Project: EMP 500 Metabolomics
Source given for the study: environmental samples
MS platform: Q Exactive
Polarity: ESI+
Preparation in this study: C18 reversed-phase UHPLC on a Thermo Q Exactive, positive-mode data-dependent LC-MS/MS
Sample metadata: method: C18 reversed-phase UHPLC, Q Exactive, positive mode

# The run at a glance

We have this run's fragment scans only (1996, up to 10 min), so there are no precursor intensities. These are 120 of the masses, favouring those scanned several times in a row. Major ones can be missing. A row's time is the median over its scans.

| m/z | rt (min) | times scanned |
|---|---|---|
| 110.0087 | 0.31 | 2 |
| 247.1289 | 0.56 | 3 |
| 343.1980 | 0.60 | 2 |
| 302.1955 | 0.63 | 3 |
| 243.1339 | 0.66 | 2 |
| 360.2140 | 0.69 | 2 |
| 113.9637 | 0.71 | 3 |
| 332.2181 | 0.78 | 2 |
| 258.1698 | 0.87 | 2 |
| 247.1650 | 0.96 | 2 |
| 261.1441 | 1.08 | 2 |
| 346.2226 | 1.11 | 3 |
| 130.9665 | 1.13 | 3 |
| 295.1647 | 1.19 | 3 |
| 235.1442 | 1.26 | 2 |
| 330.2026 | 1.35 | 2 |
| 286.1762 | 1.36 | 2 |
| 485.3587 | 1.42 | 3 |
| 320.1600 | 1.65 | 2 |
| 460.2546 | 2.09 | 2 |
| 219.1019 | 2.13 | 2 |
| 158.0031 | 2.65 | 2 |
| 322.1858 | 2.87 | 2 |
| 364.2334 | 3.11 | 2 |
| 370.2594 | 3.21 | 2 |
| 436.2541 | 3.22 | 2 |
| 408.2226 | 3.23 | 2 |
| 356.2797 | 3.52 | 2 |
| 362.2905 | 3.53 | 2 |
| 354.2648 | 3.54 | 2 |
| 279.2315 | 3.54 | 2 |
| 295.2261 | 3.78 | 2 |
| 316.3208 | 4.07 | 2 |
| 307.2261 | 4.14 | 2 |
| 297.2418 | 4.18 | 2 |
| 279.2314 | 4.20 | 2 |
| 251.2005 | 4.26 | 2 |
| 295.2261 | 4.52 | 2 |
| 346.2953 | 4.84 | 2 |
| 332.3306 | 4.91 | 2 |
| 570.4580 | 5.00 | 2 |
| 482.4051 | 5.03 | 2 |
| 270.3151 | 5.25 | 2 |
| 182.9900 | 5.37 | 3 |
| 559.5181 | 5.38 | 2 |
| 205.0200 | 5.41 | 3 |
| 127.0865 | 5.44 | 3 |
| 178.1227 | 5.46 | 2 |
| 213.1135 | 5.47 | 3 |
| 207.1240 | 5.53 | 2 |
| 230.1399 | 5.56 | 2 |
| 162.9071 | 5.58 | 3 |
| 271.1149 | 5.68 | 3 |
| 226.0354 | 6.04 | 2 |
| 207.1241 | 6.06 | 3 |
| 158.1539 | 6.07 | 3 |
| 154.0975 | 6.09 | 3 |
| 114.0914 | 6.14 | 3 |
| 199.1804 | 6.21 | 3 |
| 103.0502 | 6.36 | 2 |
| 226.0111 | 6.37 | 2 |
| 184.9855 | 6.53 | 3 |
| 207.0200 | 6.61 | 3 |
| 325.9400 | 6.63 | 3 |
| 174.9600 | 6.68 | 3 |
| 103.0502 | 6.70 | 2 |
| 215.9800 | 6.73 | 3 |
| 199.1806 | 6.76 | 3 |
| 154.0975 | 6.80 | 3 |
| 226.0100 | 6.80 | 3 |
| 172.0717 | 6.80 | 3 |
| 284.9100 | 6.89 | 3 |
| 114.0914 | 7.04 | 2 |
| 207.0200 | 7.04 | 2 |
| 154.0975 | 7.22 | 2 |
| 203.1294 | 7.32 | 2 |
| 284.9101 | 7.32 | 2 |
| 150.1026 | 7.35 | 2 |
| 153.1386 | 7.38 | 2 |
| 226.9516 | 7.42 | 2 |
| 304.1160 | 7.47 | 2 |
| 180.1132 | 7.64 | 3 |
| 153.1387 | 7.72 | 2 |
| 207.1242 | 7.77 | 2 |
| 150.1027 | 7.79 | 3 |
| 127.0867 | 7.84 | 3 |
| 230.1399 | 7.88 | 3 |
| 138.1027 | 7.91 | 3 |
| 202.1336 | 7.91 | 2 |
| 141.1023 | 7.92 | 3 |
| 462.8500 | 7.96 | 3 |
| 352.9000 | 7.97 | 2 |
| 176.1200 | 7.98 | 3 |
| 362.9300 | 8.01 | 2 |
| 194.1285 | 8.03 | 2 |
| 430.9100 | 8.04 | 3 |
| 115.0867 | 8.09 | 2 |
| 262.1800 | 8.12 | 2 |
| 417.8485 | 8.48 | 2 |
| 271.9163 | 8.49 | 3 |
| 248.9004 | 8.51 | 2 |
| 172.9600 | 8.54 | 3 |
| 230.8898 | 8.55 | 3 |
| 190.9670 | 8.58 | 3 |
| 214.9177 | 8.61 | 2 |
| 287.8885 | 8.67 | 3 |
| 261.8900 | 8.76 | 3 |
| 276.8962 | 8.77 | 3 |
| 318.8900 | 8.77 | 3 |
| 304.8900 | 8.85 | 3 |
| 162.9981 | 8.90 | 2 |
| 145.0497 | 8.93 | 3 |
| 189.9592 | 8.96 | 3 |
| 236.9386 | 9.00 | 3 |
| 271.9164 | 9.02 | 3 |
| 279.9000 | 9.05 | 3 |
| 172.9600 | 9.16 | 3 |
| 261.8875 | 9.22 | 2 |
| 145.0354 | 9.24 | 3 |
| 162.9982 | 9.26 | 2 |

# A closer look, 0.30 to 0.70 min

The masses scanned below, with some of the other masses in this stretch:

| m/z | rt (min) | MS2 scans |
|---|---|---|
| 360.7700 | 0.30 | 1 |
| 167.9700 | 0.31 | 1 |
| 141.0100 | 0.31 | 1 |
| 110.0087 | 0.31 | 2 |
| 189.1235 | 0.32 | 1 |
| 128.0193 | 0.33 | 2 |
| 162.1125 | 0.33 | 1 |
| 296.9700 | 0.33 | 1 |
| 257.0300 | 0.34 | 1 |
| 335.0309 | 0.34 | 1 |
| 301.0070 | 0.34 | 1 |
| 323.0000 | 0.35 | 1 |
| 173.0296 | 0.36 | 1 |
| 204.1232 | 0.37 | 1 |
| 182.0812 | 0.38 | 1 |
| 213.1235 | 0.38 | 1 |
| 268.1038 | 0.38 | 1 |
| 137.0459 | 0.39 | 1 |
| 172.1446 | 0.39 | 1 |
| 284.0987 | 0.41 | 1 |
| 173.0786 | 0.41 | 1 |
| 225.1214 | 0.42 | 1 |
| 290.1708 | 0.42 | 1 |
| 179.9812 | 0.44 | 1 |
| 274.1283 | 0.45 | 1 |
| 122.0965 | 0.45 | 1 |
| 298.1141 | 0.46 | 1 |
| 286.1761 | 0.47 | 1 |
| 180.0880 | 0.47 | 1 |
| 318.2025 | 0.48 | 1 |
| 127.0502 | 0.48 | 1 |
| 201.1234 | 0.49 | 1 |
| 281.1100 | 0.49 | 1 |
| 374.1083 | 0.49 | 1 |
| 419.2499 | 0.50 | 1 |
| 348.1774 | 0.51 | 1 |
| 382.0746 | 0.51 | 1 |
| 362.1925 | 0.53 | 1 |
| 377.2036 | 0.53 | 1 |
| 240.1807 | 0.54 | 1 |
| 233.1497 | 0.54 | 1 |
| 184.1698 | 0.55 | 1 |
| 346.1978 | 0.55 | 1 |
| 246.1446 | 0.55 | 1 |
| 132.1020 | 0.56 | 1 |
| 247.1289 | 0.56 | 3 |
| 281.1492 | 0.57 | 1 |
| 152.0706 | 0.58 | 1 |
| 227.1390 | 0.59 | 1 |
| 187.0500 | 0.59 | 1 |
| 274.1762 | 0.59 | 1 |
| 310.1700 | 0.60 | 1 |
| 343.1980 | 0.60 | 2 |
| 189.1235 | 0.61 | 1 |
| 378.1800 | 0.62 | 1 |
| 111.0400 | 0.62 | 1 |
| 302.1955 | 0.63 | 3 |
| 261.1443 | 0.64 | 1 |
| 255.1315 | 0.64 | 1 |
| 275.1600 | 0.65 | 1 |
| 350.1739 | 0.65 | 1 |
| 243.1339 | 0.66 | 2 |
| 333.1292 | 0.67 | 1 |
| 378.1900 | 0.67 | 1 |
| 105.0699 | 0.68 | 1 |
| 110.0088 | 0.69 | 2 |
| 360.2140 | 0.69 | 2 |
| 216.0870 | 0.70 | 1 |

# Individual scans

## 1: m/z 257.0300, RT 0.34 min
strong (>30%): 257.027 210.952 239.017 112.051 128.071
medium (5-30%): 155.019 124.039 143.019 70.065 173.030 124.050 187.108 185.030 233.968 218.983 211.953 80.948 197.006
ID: Unassigned.

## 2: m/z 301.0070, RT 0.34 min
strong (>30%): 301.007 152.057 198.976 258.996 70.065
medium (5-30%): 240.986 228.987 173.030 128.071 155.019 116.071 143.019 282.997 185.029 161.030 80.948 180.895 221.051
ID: Mass differences fit H2O to 282.997, C2H2O to 258.996, C2H4O2 to 240.986, SO3 to 221.051. Low-mass fragments fit 70.065 C4H8N+.

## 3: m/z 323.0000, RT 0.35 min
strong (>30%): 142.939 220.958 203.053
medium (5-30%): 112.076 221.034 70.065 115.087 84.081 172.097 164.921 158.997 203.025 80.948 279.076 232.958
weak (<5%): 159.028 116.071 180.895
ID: Low-mass fragments fit 115.087 C5H11N2O+, 84.081 C5H10N+, 70.065 C4H8N+.

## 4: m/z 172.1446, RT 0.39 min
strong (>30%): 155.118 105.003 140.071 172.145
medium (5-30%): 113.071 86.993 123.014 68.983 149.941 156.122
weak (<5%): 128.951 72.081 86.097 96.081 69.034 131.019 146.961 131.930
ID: Best ion formula, uncertain: C8H18N3O+. This ion alone may not settle the call.
Peaks:
  172.145 C8H18N3O+ precursor
  155.118 C8H15N2O+ loss of NH3
  113.071 C5H9N2O+ loss of C3H9N
  86.097 C5H12N+ loss of C3H6N2O
  72.081 C4H10N+ loss of C4H8N2O

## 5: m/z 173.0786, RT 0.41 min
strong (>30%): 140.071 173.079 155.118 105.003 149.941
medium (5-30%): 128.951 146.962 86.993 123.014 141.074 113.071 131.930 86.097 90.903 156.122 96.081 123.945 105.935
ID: Low-mass fragments fit 113.071 C5H9N2O+, 96.081 C6H10N+.

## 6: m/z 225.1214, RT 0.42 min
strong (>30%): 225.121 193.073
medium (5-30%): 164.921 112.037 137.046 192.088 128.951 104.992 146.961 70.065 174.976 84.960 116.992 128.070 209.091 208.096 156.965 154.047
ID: Composition C9H18N2NaO3+; not identified further. This ion alone may not settle the call.

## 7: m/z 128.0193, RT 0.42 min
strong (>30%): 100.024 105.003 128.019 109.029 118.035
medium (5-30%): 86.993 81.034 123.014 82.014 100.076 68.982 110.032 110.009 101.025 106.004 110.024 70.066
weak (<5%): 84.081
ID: Reads as magnesium adduct ion (MgC3H6NO3+).

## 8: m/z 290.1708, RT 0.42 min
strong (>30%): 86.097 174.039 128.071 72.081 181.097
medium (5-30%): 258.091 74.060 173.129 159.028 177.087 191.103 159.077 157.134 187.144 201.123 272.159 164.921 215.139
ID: Best ion formula, uncertain: C12H24N3O5+.
Structure candidates for C12H23N3O5 [M+H]+, most likely first:
  Leu-Gly-Thr, CC(C)CC(N)C(=O)NCC(=O)NC(C(=O)O)C(C)O, p=10%
  Leu-Ala-Ser, CC(C)CC(N)C(=O)NC(C)C(=O)NC(CO)C(=O)O, p=8%
  Thr-Ile-Gly, CCC(C)C(NC(=O)C(N)C(C)O)C(=O)NCC(=O)O, p=3%
  something else, p=79%
Peaks:
  272.159 C12H22N3O4+ loss of H2O
  215.139 C10H19N2O3+ loss of C2H5NO2
  201.123 C9H17N2O3+ loss of C3H7NO2
  191.103 C7H15N2O4+ loss of C5H9NO
  187.144 C9H19N2O2+ loss of C3H5NO3
  181.097 C9H13N2O2+
  177.087 C6H13N2O4+ loss of C6H11NO
  174.039 C6H8NO5+ loss of C6H16N2
  173.129 C8H17N2O2+ loss of C4H7NO3
  159.077 C6H11N2O3+ loss of C6H13NO2
  159.028 C4H5N3O4+•
  157.134 C8H17N2O+ loss of C4H7NO4
  128.071 C6H10NO2+ loss of C6H14N2O3
  86.097 C5H12N+
  74.060 C3H8NO+
  72.081 C4H10N+

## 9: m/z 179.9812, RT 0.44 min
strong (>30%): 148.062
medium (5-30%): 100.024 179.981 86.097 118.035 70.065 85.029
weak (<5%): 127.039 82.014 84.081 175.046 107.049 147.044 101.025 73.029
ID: Mass differences fit SO3 to 100.024.

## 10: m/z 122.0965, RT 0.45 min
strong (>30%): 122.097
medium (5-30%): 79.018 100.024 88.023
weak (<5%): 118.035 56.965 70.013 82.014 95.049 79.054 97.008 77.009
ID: Composition C8H12N+; not identified further. A better scan would help confirm this.

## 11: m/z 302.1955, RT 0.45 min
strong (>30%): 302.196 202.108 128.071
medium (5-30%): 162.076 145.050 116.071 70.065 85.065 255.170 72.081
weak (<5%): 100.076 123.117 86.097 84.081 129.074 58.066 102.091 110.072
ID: [M+H]+ of C15H27NO5; best candidate, uncertain: CC1(C)CC(O)CC(C)(C)N1CCOC(=O)CCC(=O)O.
Structure candidates for C15H27NO5 [M+H]+, most likely first:
  CC1(C)CC(O)CC(C)(C)N1CCOC(=O)CCC(=O)O, p=69%
  something else, p=31%
Peaks:
  302.196 C15H28NO5+ precursor
  202.108 C9H16NO4+ loss of C6H12O
  162.076 C6H12NO4+ loss of C9H16O
  145.050 C6H9O4+ loss of C9H19NO
  128.071 C6H10NO2+ loss of C9H18O3
  123.117 C9H15+ loss of C6H13NO5
  116.071 C5H10NO2+ loss of C10H18O3
  100.076 C5H10NO+
  86.097 C5H12N+
  85.065 C5H9O+
  84.081 C5H10N+
  72.081 C4H10N+
  70.065 C4H8N+

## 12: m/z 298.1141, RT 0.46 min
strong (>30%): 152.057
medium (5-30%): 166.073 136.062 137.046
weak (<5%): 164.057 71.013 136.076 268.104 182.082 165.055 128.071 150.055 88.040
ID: Best ion formula, uncertain: C11H16N5O5+.
Peaks:
  166.073 C6H8N5O+ loss of C5H8O4
  164.057 C6H6N5O+ loss of C5H10O4
  152.057 C5H6N5O+ loss of C6H10O4
  137.046 C5H5N4O+ loss of C6H11NO4
  136.062 C5H6N5+ loss of C6H10O5
  71.013 C3H3O2+

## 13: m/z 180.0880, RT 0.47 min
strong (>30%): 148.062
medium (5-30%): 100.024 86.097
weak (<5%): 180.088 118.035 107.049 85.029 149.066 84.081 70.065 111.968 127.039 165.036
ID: Ion C7H10N5O+, likely [M+H]+ of C7H9N5O; structure open.
Structure candidates for C7H9N5O [M+H]+, most likely first:
  mucronatine, COc1nc(N)c2ncnc-2n1C, p=14%
  3-(methoxymethyl)-[1,2,4]triazolo[4,3-a]pyrazin-8-amine, COCc1nnc2c(N)nccn12, p=4%
  something else, p=82%
Peaks:
  180.088 C7H10N5O+ precursor
  148.062 C6H6N5+ loss of CH4O

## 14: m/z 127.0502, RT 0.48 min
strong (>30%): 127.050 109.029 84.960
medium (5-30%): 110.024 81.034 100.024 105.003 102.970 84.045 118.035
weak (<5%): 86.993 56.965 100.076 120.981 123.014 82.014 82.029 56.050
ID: Ion C5H7N2O2+, likely [M+H]+ of C5H6N2O2; structure open.

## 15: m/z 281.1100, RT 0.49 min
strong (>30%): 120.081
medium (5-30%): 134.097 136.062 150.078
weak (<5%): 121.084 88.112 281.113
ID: Best ion formula, uncertain: C11H18N2NaO5+. This ion alone may not settle the call.
Peaks:
  281.113 C11H18N2NaO5+ precursor
  134.097 C9H12N+ loss of C2H6NNaO5
  120.081 C8H10N+ loss of C3H8NNaO5

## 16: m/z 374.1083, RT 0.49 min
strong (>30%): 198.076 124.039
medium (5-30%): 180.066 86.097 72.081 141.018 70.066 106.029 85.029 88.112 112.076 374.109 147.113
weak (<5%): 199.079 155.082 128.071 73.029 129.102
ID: Ion C15H20NO10+, likely [M+H]+ of C15H19NO10; structure open. Likely class: Organooxygen compounds.
Structure candidates for C15H19NO10 [M+H]+, most likely first:
  O=C(OCC(O)COC1OC(C(=O)O)C(O)C(O)C1O)c1cccnc1 (in silico), p=8%
  O=C(OCC(CO)OC1OC(C(=O)O)C(O)C(O)C1O)c1cccnc1 (in silico), p=4%
  something else, p=88%
Peaks:
  374.109 C15H20NO10+ precursor
  198.076 C9H12NO4+ loss of C6H8O6
  180.066 C9H10NO3+ loss of C6H10O7
  141.018 C6H5O4+
  124.039 C6H6NO2+
  112.076 C6H10NO+
  106.029 C6H4NO+
  88.112 C5H14N+
  86.097 C5H12N+
  85.029 C4H5O2+
  72.081 C4H10N+
  70.066 C4H8N+

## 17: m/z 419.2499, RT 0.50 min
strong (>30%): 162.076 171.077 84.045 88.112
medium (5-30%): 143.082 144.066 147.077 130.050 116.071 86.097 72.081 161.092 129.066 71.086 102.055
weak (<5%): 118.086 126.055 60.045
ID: Ion C18H35N4O7+, likely [M+H]+ of C18H34N4O7; structure open. A better scan would help confirm this.
Peaks:
  171.077 C7H11N2O3+
  162.076 C6H12NO4+
  161.092 C6H13N2O3+
  147.077 C5H11N2O3+
  144.066 C6H10NO3+
  143.082 C6H11N2O2+
  130.050 C5H8NO3+
  129.066 C5H9N2O2+
  126.055 C6H8NO2+
  118.086 C5H12NO2+
  116.071 C5H10NO2+
  102.055 C4H8NO2+
  88.112 C5H14N+
  86.097 C5H12N+
  84.045 C4H6NO+
  72.081 C4H10N+
  71.086 C5H11+
  60.045 C2H6NO+

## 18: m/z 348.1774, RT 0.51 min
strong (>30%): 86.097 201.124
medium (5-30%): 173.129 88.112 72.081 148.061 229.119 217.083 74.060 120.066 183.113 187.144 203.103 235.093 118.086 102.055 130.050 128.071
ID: Ion C14H26N3O7+, likely [M+H]+ of C14H25N3O7; structure open. Likely class: Polypeptides.
Structure candidates for C14H25N3O7 [M+H]+, most likely first:
  Leu-Ser-Glu, CC(C)CC(N)C(=O)NC(CO)C(=O)NC(CCC(=O)O)C(=O)O, p=17%
  something else, p=83%
Peaks:
  235.093 C8H15N2O6+ loss of C6H11NO
  229.119 C10H17N2O4+ loss of C4H9NO3
  217.083 C8H13N2O5+ loss of C6H13NO2
  203.103 C8H15N2O4+ loss of C6H11NO3
  201.124 C9H17N2O3+ loss of C5H9NO4
  187.144 C9H19N2O2+ loss of C5H7NO5
  183.113 C9H15N2O2+ loss of C5H11NO5
  173.129 C8H17N2O2+ loss of C6H9NO5
  148.061 C5H10NO4+
  130.050 C5H8NO3+
  128.071 C6H10NO2+
  120.066 C4H10NO3+
  118.086 C5H12NO2+
  102.055 C4H8NO2+
  88.112 C5H14N+
  86.097 C5H12N+
  74.060 C3H8NO+
  72.081 C4H10N+

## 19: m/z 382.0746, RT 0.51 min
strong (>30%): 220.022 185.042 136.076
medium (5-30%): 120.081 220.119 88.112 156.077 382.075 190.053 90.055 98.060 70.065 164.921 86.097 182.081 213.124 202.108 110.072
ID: Best ion formula, uncertain: C14H17NNaO10+. This ion alone may not settle the call.
Peaks:
  382.075 C14H17NNaO10+ precursor
  220.022 C8H7NNaO5+ loss of C6H10O5
  185.042 C6H10NaO5+ loss of C8H7NO5
  182.081 C9H12NO3+ loss of C5H5NaO7
  136.076 C8H10NO+
  120.081 C8H10N+
  98.060 C5H8NO+
  90.055 C3H8NO2+
  86.097 C5H12N+
  70.065 C4H8N+

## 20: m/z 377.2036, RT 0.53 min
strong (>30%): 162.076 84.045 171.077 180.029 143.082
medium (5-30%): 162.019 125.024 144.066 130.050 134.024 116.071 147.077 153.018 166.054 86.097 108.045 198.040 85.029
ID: Low-mass fragments fit 147.077 C5H11N2O3+, 144.066 C6H10NO3+, 143.082 C6H11N2O2+, 130.050 C5H8NO3+, 116.071 C5H10NO2+, 86.097 C5H12N+, 85.029 C4H5O2+, 84.045 C4H6NO+. Formula candidates: C15H29N4O7+ 0.08.

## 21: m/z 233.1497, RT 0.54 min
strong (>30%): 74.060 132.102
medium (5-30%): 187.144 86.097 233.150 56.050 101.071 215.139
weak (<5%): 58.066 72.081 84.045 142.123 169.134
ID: Ion C10H21N2O4+, likely [M+H]+ of C10H20N2O4; structure open. Likely class: Carboxylic acids and derivatives.
Peaks:
  233.150 C10H21N2O4+ precursor
  215.139 C10H19N2O3+ loss of H2O
  187.144 C9H19N2O2+ loss of CH2O2
  132.102 C6H14NO2+ loss of C4H7NO2
  101.071 C4H9N2O+ loss of C6H12O3
  86.097 C5H12N+ loss of C5H9NO4
  74.060 C3H8NO+ loss of C7H13NO3
  56.050 C3H6N+ loss of C7H15NO4

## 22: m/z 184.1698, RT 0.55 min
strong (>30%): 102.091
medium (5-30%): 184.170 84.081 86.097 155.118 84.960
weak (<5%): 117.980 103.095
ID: Ion C11H22NO+, likely [M+H]+ of C11H21NO; structure open.
Peaks:
  184.170 C11H22NO+ precursor
  102.091 C5H12NO+ loss of C6H10
  86.097 C5H12N+ loss of C6H10O
  84.081 C5H10N+ loss of C6H12O

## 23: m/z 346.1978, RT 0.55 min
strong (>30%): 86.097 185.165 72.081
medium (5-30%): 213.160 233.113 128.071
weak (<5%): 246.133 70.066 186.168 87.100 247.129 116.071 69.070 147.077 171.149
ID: Tentatively Leu-Asp-Val, CC(C)CC(N)C(=O)NC(CC(=O)O)C(=O)NC(C(=O)O)C(C)C or a related isomer (C15H27N3O6, [M+H]+). Likely class: Polypeptides.
Peaks:
  246.133 C11H20NO5+ loss of C4H8N2O
  233.113 C9H17N2O5+ loss of C6H11NO
  213.160 C11H21N2O2+ loss of C4H7NO4
  185.165 C10H21N2O+ loss of C5H7NO5
  128.071 C6H10NO2+
  86.097 C5H12N+
  72.081 C4H10N+
  70.066 C4H8N+

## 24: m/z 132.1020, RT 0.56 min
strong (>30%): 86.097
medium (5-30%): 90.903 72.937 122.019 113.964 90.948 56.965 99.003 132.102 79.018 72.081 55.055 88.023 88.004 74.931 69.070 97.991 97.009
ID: Ion C6H14NO2+, likely [M+H]+ of C6H13NO2; structure open. Much of the strong signal is not assigned to this ion.

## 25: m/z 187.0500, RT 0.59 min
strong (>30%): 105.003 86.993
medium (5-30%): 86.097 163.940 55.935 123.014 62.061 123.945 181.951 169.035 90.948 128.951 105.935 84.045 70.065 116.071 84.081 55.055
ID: Low-mass fragments fit 84.045 C4H6NO+, 62.061 C2H8NO+, 55.055 C4H7+.

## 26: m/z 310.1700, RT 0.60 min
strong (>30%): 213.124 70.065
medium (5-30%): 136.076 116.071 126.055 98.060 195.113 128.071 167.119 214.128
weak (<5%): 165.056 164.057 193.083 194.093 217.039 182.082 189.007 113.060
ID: Low-mass fragments fit 167.119 C9H15N2O+, 116.071 C5H10NO2+, 98.060 C5H8NO+, 70.065 C4H8N+.

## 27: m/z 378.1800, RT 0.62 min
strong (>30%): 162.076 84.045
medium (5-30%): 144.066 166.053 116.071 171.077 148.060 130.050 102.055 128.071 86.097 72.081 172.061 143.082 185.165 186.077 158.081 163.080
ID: Low-mass fragments fit 158.081 C7H12NO3+, 144.066 C6H10NO3+, 143.082 C6H11N2O2+, 130.050 C5H8NO3+, 128.071 C6H10NO2+, 116.071 C5H10NO2+, 102.055 C4H8NO2+, 86.097 C5H12N+, 84.045 C4H6NO+, 72.081 C4H10N+. Formula candidates: C14H28N5O5S+ 0.09.

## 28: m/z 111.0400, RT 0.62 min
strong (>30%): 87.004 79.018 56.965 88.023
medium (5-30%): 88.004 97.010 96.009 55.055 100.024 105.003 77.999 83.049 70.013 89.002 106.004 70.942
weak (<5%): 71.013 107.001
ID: Unknown.

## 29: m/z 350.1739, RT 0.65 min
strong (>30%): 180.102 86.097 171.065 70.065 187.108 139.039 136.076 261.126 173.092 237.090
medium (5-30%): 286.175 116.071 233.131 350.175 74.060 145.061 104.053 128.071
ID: Low-mass fragments fit 173.092 C7H13N2O3+, 145.061 C5H9N2O3+, 136.076 C8H10NO+, 128.071 C6H10NO2+, 116.071 C5H10NO2+, 86.097 C5H12N+, 74.060 C3H8NO+, 70.065 C4H8N+. Formula candidates: C14H28N3O5S+ 0.22.

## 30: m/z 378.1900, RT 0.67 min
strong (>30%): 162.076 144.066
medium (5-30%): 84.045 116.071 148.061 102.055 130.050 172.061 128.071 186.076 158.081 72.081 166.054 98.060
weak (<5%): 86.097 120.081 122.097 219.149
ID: Formula candidates: C20H28NO6+ 0.56. If C20H28NO6+: peaks explained: 186.076 C8H12NO4+, 172.061 C7H10NO4+, 162.076 C6H12NO4+, 158.081 C7H12NO3+.

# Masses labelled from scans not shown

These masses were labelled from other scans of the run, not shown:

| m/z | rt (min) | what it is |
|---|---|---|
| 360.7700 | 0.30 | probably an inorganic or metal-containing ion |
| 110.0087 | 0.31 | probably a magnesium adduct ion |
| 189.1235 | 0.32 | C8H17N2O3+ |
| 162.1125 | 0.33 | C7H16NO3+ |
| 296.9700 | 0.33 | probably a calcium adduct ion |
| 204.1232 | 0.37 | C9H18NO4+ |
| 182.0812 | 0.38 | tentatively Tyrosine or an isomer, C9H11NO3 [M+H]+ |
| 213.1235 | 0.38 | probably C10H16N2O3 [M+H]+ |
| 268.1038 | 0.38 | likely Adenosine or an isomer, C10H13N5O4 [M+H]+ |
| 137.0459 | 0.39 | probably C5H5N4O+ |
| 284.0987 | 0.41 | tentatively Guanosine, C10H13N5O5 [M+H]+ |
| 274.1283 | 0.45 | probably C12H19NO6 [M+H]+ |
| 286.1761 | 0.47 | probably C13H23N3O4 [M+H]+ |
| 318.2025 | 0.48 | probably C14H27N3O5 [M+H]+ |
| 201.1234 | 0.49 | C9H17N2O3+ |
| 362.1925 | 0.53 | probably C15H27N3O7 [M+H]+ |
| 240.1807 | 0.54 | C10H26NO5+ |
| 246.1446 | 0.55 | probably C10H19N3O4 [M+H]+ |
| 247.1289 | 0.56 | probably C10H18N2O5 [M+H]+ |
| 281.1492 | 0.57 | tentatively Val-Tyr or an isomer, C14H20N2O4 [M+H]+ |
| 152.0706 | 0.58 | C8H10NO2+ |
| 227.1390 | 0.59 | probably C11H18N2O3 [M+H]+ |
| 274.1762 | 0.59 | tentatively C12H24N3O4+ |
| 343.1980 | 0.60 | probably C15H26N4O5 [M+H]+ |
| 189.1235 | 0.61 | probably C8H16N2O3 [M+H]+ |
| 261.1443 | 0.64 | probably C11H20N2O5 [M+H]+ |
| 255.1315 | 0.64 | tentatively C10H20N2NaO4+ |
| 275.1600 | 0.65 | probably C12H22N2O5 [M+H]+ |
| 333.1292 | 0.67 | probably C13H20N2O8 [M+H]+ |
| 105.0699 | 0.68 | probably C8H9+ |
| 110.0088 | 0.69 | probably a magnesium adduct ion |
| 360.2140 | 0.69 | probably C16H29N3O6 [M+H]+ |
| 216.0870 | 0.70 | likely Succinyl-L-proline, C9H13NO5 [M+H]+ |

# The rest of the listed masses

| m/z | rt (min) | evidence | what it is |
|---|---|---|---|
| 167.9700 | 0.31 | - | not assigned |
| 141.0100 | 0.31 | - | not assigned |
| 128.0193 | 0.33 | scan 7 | probably a magnesium adduct ion |
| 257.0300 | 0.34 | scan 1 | not assigned |
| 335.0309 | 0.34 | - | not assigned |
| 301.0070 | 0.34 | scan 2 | not assigned |
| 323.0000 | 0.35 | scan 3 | not assigned |
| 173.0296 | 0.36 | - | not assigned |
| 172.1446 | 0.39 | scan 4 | tentatively C8H18N3O+ |
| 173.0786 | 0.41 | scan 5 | not assigned |
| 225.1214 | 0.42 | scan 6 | probably C9H18N2NaO3+ |
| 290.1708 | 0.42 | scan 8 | tentatively C12H24N3O5+ |
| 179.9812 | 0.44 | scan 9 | not assigned |
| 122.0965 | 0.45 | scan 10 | probably C8H12N+ |
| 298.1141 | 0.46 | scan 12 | tentatively C11H16N5O5+ |
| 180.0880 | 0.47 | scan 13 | probably C7H9N5O [M+H]+ |
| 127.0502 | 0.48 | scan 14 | probably C5H6N2O2 [M+H]+ |
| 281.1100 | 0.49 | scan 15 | tentatively C11H18N2NaO5+ |
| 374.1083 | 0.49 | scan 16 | probably C15H19NO10 [M+H]+ |
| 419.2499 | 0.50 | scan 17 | probably C18H34N4O7 [M+H]+ |
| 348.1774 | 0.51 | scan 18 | probably C14H25N3O7 [M+H]+ |
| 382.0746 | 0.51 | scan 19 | tentatively C14H17NNaO10+ |
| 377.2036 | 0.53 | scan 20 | not assigned |
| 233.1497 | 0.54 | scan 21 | probably C10H20N2O4 [M+H]+ |
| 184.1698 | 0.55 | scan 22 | probably C11H21NO [M+H]+ |
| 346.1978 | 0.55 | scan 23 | tentatively Leu-Asp-Val or an isomer, C15H27N3O6 [M+H]+ |
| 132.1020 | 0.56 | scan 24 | probably C6H13NO2 [M+H]+ (the spectrum may be mixed) |
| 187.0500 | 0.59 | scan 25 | not assigned |
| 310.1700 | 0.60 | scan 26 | not assigned |
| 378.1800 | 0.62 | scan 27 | not assigned |
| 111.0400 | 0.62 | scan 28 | not assigned |
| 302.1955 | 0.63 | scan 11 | tentatively CC1(C)CC(O)CC(C)(C)N1CCOC(=O)CCC(=O)O, C15H27NO5 [M+H]+, usually a lab contaminant |
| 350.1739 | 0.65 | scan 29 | not assigned |
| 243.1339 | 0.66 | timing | probably [M+H-H2O]+ of the molecule that gives 261.1443 (C11H20N2O5) |
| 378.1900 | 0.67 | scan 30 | not assigned |

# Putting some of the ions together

- At 0.64 min, 2 masses probably come from one molecule, C11H20N2O5: 261.1443 [M+H]+ and 243.1339 [M+H-H2O]+.